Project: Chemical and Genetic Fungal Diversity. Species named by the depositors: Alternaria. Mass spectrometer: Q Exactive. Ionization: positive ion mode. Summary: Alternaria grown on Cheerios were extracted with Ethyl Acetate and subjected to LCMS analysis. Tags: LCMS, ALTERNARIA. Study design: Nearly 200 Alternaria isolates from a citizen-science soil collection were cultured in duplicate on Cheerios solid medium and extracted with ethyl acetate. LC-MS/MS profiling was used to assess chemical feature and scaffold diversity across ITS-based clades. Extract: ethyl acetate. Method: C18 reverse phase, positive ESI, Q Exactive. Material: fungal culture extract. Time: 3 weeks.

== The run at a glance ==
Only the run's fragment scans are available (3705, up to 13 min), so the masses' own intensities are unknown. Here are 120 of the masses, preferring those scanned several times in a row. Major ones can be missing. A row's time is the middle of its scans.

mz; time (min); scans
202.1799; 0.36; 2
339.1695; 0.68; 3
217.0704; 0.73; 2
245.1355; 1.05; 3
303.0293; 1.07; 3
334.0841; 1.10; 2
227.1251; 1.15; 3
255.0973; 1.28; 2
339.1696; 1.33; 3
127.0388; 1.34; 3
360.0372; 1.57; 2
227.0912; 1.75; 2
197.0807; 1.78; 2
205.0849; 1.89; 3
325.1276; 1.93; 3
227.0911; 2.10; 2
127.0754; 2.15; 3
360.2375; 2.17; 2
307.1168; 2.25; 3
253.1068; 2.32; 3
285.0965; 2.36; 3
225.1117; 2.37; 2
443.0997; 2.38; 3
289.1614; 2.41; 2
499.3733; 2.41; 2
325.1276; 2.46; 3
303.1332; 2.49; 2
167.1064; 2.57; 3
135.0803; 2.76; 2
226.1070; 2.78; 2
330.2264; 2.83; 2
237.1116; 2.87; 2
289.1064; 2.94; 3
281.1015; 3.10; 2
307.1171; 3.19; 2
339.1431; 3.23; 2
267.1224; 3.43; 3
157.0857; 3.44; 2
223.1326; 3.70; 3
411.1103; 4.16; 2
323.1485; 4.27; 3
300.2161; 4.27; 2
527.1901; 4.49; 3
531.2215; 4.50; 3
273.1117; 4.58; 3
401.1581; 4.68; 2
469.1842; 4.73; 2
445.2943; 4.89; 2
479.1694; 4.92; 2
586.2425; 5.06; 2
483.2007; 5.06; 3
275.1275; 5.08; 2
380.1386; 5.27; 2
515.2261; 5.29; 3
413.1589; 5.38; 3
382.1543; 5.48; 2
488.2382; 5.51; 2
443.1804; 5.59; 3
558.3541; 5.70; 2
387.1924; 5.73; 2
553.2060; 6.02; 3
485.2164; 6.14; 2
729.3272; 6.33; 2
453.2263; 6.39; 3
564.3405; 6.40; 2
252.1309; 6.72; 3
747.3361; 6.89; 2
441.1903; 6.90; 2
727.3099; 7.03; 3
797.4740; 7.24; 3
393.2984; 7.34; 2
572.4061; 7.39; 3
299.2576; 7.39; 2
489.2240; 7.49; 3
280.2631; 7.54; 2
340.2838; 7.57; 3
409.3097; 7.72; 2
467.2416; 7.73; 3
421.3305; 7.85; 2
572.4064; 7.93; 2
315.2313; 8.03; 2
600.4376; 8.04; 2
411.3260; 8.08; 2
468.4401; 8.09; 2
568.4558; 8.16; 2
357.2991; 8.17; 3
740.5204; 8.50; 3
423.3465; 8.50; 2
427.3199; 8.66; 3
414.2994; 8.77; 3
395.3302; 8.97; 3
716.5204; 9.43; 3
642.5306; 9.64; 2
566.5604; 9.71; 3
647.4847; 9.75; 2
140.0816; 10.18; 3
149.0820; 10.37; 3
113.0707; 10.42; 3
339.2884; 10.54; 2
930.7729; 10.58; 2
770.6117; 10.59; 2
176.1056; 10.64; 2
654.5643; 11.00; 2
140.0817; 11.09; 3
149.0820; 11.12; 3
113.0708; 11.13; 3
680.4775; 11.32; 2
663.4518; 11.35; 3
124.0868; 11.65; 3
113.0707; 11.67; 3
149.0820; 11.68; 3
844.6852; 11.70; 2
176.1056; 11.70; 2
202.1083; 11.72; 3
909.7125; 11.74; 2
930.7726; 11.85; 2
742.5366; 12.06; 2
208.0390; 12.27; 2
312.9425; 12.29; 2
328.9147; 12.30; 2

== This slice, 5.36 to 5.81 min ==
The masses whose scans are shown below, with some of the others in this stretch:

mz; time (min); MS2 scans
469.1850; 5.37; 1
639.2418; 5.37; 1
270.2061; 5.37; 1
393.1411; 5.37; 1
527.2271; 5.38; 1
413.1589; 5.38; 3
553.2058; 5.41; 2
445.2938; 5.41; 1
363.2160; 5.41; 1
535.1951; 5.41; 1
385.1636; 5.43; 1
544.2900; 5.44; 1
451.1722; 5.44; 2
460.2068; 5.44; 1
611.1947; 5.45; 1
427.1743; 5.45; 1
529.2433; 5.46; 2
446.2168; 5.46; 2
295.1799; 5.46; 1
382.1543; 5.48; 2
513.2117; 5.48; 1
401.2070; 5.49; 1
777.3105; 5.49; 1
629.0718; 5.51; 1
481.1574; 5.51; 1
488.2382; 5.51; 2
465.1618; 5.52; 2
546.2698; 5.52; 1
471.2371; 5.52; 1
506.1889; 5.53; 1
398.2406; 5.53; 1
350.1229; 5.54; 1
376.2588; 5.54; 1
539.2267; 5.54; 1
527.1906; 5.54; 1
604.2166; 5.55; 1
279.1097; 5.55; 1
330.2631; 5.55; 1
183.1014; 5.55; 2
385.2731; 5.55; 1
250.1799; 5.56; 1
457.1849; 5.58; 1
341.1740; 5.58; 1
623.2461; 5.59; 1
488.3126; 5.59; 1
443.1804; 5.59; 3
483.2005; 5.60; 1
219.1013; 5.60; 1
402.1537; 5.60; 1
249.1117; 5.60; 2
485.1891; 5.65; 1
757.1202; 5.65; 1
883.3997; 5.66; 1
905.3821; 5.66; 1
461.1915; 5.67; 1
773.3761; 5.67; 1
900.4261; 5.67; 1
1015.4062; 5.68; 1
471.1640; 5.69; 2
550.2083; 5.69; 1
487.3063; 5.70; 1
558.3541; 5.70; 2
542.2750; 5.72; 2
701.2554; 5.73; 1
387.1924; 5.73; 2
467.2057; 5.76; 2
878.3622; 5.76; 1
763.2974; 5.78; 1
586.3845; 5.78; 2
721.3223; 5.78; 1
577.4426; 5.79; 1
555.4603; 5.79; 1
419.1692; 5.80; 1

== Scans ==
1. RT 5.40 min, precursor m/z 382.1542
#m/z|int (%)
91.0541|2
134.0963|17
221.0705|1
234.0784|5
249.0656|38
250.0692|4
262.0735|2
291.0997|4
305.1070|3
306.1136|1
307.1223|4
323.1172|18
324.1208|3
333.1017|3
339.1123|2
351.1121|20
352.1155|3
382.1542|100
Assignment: Level 3: C24H19N3O2 | [M+H]+ | Benzomalvin-A or isomer | CN1C(=O)c2ccccc2-n2c(nc3ccccc3c2=O)C1Cc1ccccc1. Compound class: Pyrimidodiazepines.
Assigned peaks: 382.1542: C24H20N3O2+ precursor | 351.1121: C23H15N2O2+ | 333.1017: C23H13N2O+ | 323.1172: C22H15N2O+ | 307.1223: C22H15N2+ | 305.1070: C22H13N2+ | 291.0997: C17H13N3O2+• | 249.0656: C15H9N2O2+ | 234.0784: C15H10N2O+• | 221.0705: C14H9N2O+ | 134.0963: C9H12N+

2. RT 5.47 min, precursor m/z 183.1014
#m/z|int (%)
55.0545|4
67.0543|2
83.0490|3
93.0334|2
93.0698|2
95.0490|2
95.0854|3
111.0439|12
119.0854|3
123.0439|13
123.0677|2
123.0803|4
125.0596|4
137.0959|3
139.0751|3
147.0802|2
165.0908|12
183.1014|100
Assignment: Ion formula C10H15O3+; adduct and structure open.
Assigned peaks: 183.1014: C10H15O3+ precursor | 165.0908: C10H13O2+ | 147.0802: C10H11O+ | 139.0751: C8H11O2+ | 137.0959: C9H13O+ | 125.0596: C7H9O2+ | 123.0803: C8H11O+ | 123.0439: C7H7O2+ | 119.0854: C9H11+ | 111.0439: C6H7O2+ | 95.0854: C7H11+ | 95.0490: C6H7O+ | 93.0698: C7H9+ | 93.0334: C6H5O+ | 83.0490: C5H7O+ | 67.0543: C5H7+ | 55.0545: C4H7+

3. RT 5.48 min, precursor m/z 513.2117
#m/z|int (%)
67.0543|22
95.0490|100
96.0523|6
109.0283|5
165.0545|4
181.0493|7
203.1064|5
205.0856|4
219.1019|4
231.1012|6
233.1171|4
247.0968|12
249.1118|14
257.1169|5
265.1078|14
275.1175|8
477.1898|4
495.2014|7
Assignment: Ion formula C28H33O9+; adduct and structure open.
Assigned peaks: 495.2014: C28H31O8+ | 257.1169: C16H17O3+ | 249.1118: C14H17O4+ | 247.0968: C14H15O4+ | 231.1012: C14H15O3+ | 219.1019: C13H15O3+ | 203.1064: C13H15O2+ | 181.0493: C9H9O4+ | 165.0545: C9H9O3+ | 109.0283: C6H5O2+ | 95.0490: C6H7O+ | 67.0543: C5H7+

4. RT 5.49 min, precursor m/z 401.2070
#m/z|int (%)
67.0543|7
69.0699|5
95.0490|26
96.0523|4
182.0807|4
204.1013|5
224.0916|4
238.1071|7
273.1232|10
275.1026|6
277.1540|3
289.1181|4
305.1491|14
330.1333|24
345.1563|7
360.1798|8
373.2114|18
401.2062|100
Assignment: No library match. Candidate ion formulas, none certain: C22H29N2O5+, score 0.36. Neutral losses: CO to 373.2114. Fragments with one fitting formula: 95.0490 C6H7O+, 69.0699 C5H9+, 67.0543 C5H7+.

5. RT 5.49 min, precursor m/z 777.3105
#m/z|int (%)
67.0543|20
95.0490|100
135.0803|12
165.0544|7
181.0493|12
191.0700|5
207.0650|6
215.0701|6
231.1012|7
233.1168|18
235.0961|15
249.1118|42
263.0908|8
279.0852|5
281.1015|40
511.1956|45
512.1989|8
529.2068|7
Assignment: Ion C42H49O14+, likely [M+H]+ of C42H48O14; structure open. Likely class: Organooxygen compounds.
Assigned peaks: 529.2068: C28H33O10+ | 511.1956: C28H31O9+ | 281.1015: C14H17O6+ | 279.0852: C14H15O6+ | 263.0908: C14H15O5+ | 249.1118: C14H17O4+ | 235.0961: C13H15O4+ | 233.1168: C14H17O3+ | 231.1012: C14H15O3+ | 215.0701: C13H11O3+ | 207.0650: C11H11O4+ | 191.0700: C11H11O3+ | 181.0493: C9H9O4+ | 165.0544: C9H9O3+ | 135.0803: C9H11O+ | 95.0490: C6H7O+ | 67.0543: C5H7+

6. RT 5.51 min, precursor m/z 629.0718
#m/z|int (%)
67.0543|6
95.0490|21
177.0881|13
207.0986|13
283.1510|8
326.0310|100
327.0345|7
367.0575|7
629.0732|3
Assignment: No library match. Candidate ion formulas, none certain: C19H27NaO20P+, score 0.42. Fragments with one fitting formula: 95.0490 C6H7O+, 67.0543 C5H7+.

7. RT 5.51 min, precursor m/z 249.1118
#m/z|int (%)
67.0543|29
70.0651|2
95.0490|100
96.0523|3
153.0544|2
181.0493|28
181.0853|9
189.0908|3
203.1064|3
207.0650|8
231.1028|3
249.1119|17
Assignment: Ion formula C14H17O4+; adduct and structure open.
Assigned peaks: 249.1119: C14H17O4+ precursor | 207.0650: C11H11O4+ | 181.0853: C10H13O3+ | 181.0493: C9H9O4+ | 95.0490: C6H7O+ | 67.0543: C5H7+

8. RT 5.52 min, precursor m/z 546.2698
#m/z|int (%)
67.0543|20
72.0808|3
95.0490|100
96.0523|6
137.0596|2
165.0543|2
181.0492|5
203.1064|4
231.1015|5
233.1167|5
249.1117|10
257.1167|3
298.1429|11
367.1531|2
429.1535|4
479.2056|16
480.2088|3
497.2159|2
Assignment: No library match. Candidate ion formulas, none certain: C29H40NO9+, score 0.40. Fragments with one fitting formula: 95.0490 C6H7O+, 67.0543 C5H7+.

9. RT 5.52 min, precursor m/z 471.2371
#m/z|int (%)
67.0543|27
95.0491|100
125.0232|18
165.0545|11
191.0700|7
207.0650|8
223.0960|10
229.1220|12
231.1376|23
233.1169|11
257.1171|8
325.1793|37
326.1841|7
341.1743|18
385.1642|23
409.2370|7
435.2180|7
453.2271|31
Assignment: Ion formula C27H35O7+; adduct and structure open.
Assigned peaks: 453.2271: C27H33O6+ | 409.2370: C26H33O4+ | 385.1642: C22H25O6+ | 341.1743: C21H25O4+ | 325.1793: C21H25O3+ | 257.1171: C16H17O3+ | 233.1169: C14H17O3+ | 231.1376: C15H19O2+ | 229.1220: C15H17O2+ | 223.0960: C12H15O4+ | 207.0650: C11H11O4+ | 191.0700: C11H11O3+ | 165.0545: C9H9O3+ | 125.0232: C6H5O3+ | 95.0491: C6H7O+ | 67.0543: C5H7+

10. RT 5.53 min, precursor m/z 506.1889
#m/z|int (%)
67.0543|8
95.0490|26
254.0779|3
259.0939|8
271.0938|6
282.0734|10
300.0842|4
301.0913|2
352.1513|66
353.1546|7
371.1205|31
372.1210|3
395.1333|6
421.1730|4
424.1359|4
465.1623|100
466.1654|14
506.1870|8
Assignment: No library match. Candidate ion formulas, none certain: C25H29N3NaO7+, score 0.17. Fragments with one fitting formula: 95.0490 C6H7O+, 67.0543 C5H7+.

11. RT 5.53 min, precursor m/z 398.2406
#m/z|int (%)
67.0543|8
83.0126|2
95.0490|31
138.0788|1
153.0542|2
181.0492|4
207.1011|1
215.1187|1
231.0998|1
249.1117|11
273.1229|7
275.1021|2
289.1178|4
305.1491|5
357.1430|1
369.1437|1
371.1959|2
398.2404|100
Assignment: [M+Na]+ of C21H33N3O3, probably CC(C)(C)C(=O)Nc1cc(NC(=O)C(C)(C)C)cc(NC(=O)C(C)(C)C)c1. Another ion of the same compound would help confirm this.
Assigned peaks: 398.2404: C21H33N3NaO3+ precursor | 273.1229: C15H17N2O3+ | 181.0492: C10H8NNaO+• | 153.0542: C8H9O3+ | 95.0490: C6H7O+ | 83.0126: C4H3O2+ | 67.0543: C5H7+

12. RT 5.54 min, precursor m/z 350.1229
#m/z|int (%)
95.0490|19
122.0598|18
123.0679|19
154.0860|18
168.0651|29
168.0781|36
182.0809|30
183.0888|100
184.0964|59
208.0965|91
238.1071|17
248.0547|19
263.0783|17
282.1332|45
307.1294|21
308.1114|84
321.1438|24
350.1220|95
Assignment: Tentative composition C17H20NO7+.
Assigned peaks: 350.1220: C17H20NO7+ precursor | 308.1114: C15H18NO6+ | 263.0783: C13H13NO5+• | 248.0547: C12H10NO5+ | 238.1071: C12H16NO4+ | 208.0965: C11H14NO3+ | 184.0964: C9H14NO3+ | 183.0888: C9H13NO3+• | 182.0809: C9H12NO3+ | 168.0781: C9H12O3+• | 168.0651: C8H10NO3+ | 154.0860: C8H12NO2+ | 123.0679: C7H9NO+• | 122.0598: C7H8NO+ | 95.0490: C6H7O+

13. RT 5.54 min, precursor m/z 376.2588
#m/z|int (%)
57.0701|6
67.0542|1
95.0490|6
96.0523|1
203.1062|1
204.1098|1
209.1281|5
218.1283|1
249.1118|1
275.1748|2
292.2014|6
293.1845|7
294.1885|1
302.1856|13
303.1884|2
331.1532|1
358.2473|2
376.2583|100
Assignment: Comes out with scan 11, and the two masses fit one molecule, C21H33N3O3, as [M+Na]+ there and [M+H]+ here. [M+H]+ of C21H33N3O3, probably CC(C)(C)C(=O)Nc1cc(NC(=O)C(C)(C)C)cc(NC(=O)C(C)(C)C)c1.
Assigned peaks: 376.2583: C21H34N3O3+ precursor | 358.2473: C21H32N3O2+ | 302.1856: C17H24N3O2+ | 292.2014: C16H26N3O2+ | 275.1748: C16H23N2O2+ | 218.1283: C12H16N3O+ | 209.1281: C11H17N2O2+ | 203.1062: C13H15O2+ | 95.0490: C6H7O+ | 67.0542: C5H7+ | 57.0701: C4H9+
Chance of each structure for C21H33N3O3 [M+H]+: CC(C)(C)C(=O)Nc1cc(NC(=O)C(C)(C)C)cc(NC(=O)C(C)(C)C)c1 0.74 | something else 0.26

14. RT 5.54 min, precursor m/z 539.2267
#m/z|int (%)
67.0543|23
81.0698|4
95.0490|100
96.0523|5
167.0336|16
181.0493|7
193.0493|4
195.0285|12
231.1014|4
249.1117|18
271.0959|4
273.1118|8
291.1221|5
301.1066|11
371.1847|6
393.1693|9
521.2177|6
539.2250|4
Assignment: Ion formula C30H35O9+; adduct and structure open.
Assigned peaks: 539.2250: C30H35O9+ precursor | 521.2177: C30H33O8+ | 393.1693: C24H25O5+ | 371.1847: C22H27O5+ | 301.1066: C17H17O5+ | 291.1221: C16H19O5+ | 273.1118: C16H17O4+ | 249.1117: C14H17O4+ | 231.1014: C14H15O3+ | 195.0285: C9H7O5+ | 181.0493: C9H9O4+ | 167.0336: C8H7O4+ | 95.0490: C6H7O+ | 81.0698: C6H9+ | 67.0543: C5H7+

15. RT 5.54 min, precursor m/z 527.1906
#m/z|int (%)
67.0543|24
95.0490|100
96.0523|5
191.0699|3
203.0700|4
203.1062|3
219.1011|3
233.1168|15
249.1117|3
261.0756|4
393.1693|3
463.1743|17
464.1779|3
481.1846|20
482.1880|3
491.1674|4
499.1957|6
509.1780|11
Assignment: Ion C28H31O10+, likely [M+H]+ of C28H30O10; structure open.
Assigned peaks: 499.1957: C27H31O9+ | 481.1846: C27H29O8+ | 463.1743: C27H27O7+ | 233.1168: C14H17O3+ | 203.0700: C12H11O3+ | 95.0490: C6H7O+ | 67.0543: C5H7+

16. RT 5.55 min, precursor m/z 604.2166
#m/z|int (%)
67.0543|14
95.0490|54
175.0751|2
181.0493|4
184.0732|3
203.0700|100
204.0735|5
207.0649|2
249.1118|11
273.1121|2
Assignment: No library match. Candidate ion formulas, none certain: C33H34NO10+, score 0.69. Assuming C33H34NO10+: peaks explained: 249.1118 C14H17O4+, 203.0700 C12H11O3+, 181.0493 C9H9O4+, 95.0490 C6H7O+, 67.0543 C5H7+.

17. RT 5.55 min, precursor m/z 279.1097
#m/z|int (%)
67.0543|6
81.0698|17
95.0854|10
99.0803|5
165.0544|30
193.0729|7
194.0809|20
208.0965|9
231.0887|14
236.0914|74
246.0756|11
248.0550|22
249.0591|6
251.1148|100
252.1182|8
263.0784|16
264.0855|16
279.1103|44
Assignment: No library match. No formula scored well. Neutral losses: CO to 251.1148. Fragments with one fitting formula: 99.0803 C6H11O+, 95.0854 C7H11+, 81.0698 C6H9+, 67.0543 C5H7+.

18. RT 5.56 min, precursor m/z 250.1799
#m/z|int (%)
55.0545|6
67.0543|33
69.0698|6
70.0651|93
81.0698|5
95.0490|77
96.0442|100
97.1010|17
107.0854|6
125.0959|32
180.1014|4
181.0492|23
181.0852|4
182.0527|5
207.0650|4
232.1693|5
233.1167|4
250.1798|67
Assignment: Ion C15H24NO2+, likely [M+H]+ of C15H23NO2; structure open. Likely class: Organooxygen compounds.
Assigned peaks: 250.1798: C15H24NO2+ precursor | 232.1693: C15H22NO+ | 180.1014: C10H14NO2+ | 125.0959: C8H13O+ | 107.0854: C8H11+ | 97.1010: C7H13+ | 96.0442: C5H6NO+ | 95.0490: C6H7O+ | 81.0698: C6H9+ | 70.0651: C4H8N+ | 69.0698: C5H9+ | 67.0543: C5H7+ | 55.0545: C4H7+
Chance of each structure for C15H23NO2 [M+H]+: 1-(2,3-dihydro-1H-pyrrol-1-yl)-2-methyldec-8-ene-1,3-dione, CC=CCCCCC(=O)C(C)C(=O)N1C=CCC1 0.51 | something else 0.49

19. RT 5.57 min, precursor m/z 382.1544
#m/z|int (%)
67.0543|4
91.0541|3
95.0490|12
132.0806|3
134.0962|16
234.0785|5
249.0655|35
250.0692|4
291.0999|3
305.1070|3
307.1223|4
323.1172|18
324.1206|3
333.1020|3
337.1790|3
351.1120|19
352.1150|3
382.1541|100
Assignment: [M+H]+ of C24H19N3O2. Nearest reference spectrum Benzomalvin-A, CN1C(=O)c2ccccc2-n2c(nc3ccccc3c2=O)C1Cc1ccccc1; the fit is partial, so an isomer is as likely. Belongs to Organoheterocyclic compounds / Pyrimidodiazepines.
Assigned peaks: 382.1541: C24H20N3O2+ precursor | 351.1120: C23H15N2O2+ | 333.1020: C23H13N2O+ | 323.1172: C22H15N2O+ | 307.1223: C22H15N2+ | 305.1070: C22H13N2+ | 249.0655: C15H9N2O2+ | 234.0785: C15H10N2O+• | 134.0962: C9H12N+

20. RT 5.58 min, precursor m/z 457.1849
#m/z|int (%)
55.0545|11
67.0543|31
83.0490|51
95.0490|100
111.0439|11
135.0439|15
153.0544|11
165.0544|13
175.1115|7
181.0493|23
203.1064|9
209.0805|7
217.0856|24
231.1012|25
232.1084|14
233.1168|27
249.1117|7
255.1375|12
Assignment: Ion formula C25H29O8+; adduct and structure open.
Assigned peaks: 255.1375: C17H19O2+ | 249.1117: C14H17O4+ | 233.1168: C14H17O3+ | 232.1084: C14H16O3+• | 231.1012: C14H15O3+ | 217.0856: C13H13O3+ | 209.0805: C11H13O4+ | 203.1064: C13H15O2+ | 181.0493: C9H9O4+ | 175.1115: C12H15O+ | 165.0544: C9H9O3+ | 153.0544: C8H9O3+ | 135.0439: C8H7O2+ | 111.0439: C6H7O2+ | 95.0490: C6H7O+ | 83.0490: C5H7O+ | 67.0543: C5H7+ | 55.0545: C4H7+

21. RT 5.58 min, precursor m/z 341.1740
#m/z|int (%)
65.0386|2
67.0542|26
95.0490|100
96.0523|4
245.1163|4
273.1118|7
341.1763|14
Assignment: Ion formula C21H25O4+; adduct and structure open.
Assigned peaks: 341.1763: C21H25O4+ precursor | 273.1118: C16H17O4+ | 95.0490: C6H7O+ | 67.0542: C5H7+

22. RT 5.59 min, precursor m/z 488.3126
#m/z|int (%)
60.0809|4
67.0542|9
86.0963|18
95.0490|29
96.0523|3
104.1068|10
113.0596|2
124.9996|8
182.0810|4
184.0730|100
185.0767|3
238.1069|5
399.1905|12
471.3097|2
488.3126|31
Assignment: Tentative composition C25H47NO6P+. Likely class: Glycerophospholipids.
Assigned peaks: 488.3126: C25H47NO6P+ precursor | 184.0730: C5H15NO4P+ | 124.9996: C2H6O4P+ | 104.1068: C5H14NO+ | 95.0490: C6H7O+ | 86.0963: C5H12N+ | 67.0542: C5H7+ | 60.0809: C3H10N+

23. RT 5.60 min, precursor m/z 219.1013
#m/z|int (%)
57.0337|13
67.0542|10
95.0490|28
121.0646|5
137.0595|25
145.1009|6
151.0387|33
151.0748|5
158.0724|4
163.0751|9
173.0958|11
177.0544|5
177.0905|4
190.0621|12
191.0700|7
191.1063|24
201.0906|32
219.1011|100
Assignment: Ion formula C13H15O3+; adduct and structure open.
Assigned peaks: 219.1011: C13H15O3+ precursor | 201.0906: C13H13O2+ | 191.1063: C12H15O2+ | 191.0700: C11H11O3+ | 190.0621: C11H10O3+• | 177.0905: C11H13O2+ | 177.0544: C10H9O3+ | 173.0958: C12H13O+ | 163.0751: C10H11O2+ | 158.0724: C11H10O+• | 151.0748: C9H11O2+ | 151.0387: C8H7O3+ | 145.1009: C11H13+ | 137.0595: C8H9O2+ | 121.0646: C8H9O+ | 95.0490: C6H7O+ | 67.0542: C5H7+ | 57.0337: C3H5O+

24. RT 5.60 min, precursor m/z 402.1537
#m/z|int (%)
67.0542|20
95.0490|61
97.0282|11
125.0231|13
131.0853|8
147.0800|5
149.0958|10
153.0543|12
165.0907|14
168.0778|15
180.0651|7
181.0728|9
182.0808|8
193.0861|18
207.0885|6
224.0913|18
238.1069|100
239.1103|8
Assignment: Tentative composition C21H24NO7+.
Assigned peaks: 238.1069: C12H16NO4+ | 224.0913: C11H14NO4+ | 193.0861: C11H13O3+ | 182.0808: C9H12NO3+ | 180.0651: C9H10NO3+ | 168.0778: C9H12O3+• | 165.0907: C10H13O2+ | 153.0543: C8H9O3+ | 149.0958: C10H13O+ | 147.0800: C10H11O+ | 131.0853: C10H11+ | 125.0231: C6H5O3+ | 97.0282: C5H5O2+ | 95.0490: C6H7O+ | 67.0542: C5H7+

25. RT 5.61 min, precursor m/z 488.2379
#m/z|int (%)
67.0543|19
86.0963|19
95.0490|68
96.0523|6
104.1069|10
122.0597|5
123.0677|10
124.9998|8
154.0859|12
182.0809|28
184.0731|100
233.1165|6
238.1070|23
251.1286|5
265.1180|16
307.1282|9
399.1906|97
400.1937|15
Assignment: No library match. Candidate ion formulas, none certain: C25H34N3O7+, score 0.38. Fragments with one fitting formula: 154.0859 C8H12NO2+, 122.0597 C7H8NO+, 104.1069 C5H14NO+, 95.0490 C6H7O+, 86.0963 C5H12N+, 67.0543 C5H7+.

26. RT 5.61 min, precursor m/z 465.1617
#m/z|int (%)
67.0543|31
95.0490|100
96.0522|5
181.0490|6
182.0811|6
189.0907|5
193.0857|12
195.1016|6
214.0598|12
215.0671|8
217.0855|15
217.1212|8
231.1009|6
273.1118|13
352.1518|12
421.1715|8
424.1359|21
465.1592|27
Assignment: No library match. No formula scored well. Fragments with one fitting formula: 95.0490 C6H7O+, 67.0543 C5H7+.

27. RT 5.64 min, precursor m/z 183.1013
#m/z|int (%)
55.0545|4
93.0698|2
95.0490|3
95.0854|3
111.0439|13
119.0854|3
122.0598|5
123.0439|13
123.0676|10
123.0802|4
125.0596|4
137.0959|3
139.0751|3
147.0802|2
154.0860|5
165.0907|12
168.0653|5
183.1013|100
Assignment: Ion C10H15O3+, likely [M+H]+ of C10H14O3; structure open.
Assigned peaks: 183.1013: C10H15O3+ precursor | 165.0907: C10H13O2+ | 147.0802: C10H11O+ | 139.0751: C8H11O2+ | 137.0959: C9H13O+ | 125.0596: C7H9O2+ | 123.0802: C8H11O+ | 123.0439: C7H7O2+ | 119.0854: C9H11+ | 111.0439: C6H7O2+ | 95.0854: C7H11+ | 95.0490: C6H7O+ | 93.0698: C7H9+ | 55.0545: C4H7+

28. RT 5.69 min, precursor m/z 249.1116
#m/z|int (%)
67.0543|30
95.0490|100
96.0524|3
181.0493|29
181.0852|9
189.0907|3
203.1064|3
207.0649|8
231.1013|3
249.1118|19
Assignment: Ion formula C14H17O4+; adduct and structure open.
Assigned peaks: 249.1118: C14H17O4+ precursor | 207.0649: C11H11O4+ | 181.0852: C10H13O3+ | 181.0493: C9H9O4+ | 95.0490: C6H7O+ | 67.0543: C5H7+

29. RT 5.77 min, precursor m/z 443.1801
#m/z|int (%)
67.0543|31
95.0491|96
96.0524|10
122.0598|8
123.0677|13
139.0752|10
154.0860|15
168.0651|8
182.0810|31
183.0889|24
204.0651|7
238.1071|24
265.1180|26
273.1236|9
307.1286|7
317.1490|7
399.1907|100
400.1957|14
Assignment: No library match. Candidate ion formulas, none certain: C23H27N2O7+, score 0.67. If right, neutral C23H26N2O7, [M+H]+. Assuming C23H27N2O7+: fragments: 399.1907 C22H27N2O5+, 317.1490 C17H21N2O4+, 307.1286 C15H19N2O5+, 273.1236 C15H17N2O3+, 265.1180 C13H17N2O4+, 238.1071 C12H16NO4+, 204.0651 C11H10NO3+, 182.0810 C9H12NO3+, 168.0651 C8H10NO3+, 154.0860 C8H12NO2+, 139.0752 C8H11O2+, 122.0598 C7H8NO+, 95.0491 C6H7O+, 67.0543 C5H7+. Neutral losses: CO2 to 399.1907.

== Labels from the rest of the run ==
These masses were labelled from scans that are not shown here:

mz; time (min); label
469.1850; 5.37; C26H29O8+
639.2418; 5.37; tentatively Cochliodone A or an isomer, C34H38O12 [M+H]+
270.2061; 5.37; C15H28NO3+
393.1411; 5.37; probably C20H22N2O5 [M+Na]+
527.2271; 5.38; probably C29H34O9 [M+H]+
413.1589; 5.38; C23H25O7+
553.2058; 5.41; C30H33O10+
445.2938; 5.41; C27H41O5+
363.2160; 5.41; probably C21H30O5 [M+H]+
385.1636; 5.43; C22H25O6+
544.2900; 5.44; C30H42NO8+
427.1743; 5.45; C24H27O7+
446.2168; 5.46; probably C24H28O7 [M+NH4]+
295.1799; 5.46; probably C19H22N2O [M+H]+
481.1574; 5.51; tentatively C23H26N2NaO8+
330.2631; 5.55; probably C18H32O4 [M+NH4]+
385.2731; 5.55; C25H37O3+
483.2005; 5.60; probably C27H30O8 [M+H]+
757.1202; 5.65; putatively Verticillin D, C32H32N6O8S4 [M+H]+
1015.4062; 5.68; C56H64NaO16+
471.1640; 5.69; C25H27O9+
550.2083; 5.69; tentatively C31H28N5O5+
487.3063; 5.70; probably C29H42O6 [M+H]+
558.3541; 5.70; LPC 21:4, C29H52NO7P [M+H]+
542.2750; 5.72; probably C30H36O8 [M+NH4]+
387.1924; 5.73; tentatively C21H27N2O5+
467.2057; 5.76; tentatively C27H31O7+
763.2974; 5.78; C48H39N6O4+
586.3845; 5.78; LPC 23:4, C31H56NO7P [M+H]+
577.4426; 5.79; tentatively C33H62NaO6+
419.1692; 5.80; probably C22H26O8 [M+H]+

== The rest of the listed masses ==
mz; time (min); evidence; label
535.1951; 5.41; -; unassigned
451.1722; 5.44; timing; probably [M+Na]+ of the molecule that gives 446.2168 (C24H28O7)
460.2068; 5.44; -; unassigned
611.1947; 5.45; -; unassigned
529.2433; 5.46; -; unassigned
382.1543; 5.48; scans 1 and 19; tentatively Benzomalvin-A or an isomer, C24H19N3O2 [M+H]+
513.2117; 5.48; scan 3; C28H33O9+
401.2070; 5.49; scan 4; unassigned
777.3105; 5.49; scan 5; probably C42H48O14 [M+H]+
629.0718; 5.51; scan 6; unassigned
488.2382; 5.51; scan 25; unassigned
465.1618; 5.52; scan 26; unassigned
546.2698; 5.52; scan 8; unassigned
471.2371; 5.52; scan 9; C27H35O7+
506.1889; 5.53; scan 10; unassigned
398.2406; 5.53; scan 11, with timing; probably [M+Na]+ of the molecule that gives 376.2588 (C21H33N3O3), usually a lab contaminant
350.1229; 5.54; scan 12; tentatively C17H20NO7+
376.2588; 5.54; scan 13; likely CC(C)(C)C(=O)Nc1cc(NC(=O)C(C)(C)C)cc(NC(=O)C(C)(C)C)c1, C21H33N3O3 [M+H]+, usually a lab contaminant
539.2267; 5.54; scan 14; C30H35O9+
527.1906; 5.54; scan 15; probably C28H30O10 [M+H]+
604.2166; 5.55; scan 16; unassigned
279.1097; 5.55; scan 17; unassigned
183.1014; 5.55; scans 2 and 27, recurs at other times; probably C10H14O3 [M+H]+ (perhaps background, or a peak's tail)
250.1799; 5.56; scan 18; probably C15H23NO2 [M+H]+
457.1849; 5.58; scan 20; C25H29O8+
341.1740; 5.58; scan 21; C21H25O4+
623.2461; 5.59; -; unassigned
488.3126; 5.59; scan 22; tentatively C25H47NO6P+
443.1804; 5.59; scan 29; unassigned
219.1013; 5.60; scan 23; C13H15O3+
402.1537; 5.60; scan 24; tentatively C21H24NO7+
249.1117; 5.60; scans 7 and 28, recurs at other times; C14H17O4+ (perhaps background, or a peak's tail)
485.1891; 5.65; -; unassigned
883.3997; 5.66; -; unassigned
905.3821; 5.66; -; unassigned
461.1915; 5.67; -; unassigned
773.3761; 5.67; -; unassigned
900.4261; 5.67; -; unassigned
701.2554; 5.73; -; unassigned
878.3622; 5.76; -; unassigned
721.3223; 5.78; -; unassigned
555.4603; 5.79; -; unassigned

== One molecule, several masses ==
- At 5.46 min, 2 masses probably come from one molecule, C24H28O7: 446.2168 [M+NH4]+ and 451.1722 [M+Na]+.
- At 5.54 min, 2 masses probably come from one molecule, likely CC(C)(C)C(=O)Nc1cc(NC(=O)C(C)(C)C)cc(NC(=O)C(C)(C)C)c1 (C21H33N3O3), usually a lab contaminant: 376.2588 [M+H]+ and 398.2406 [M+Na]+.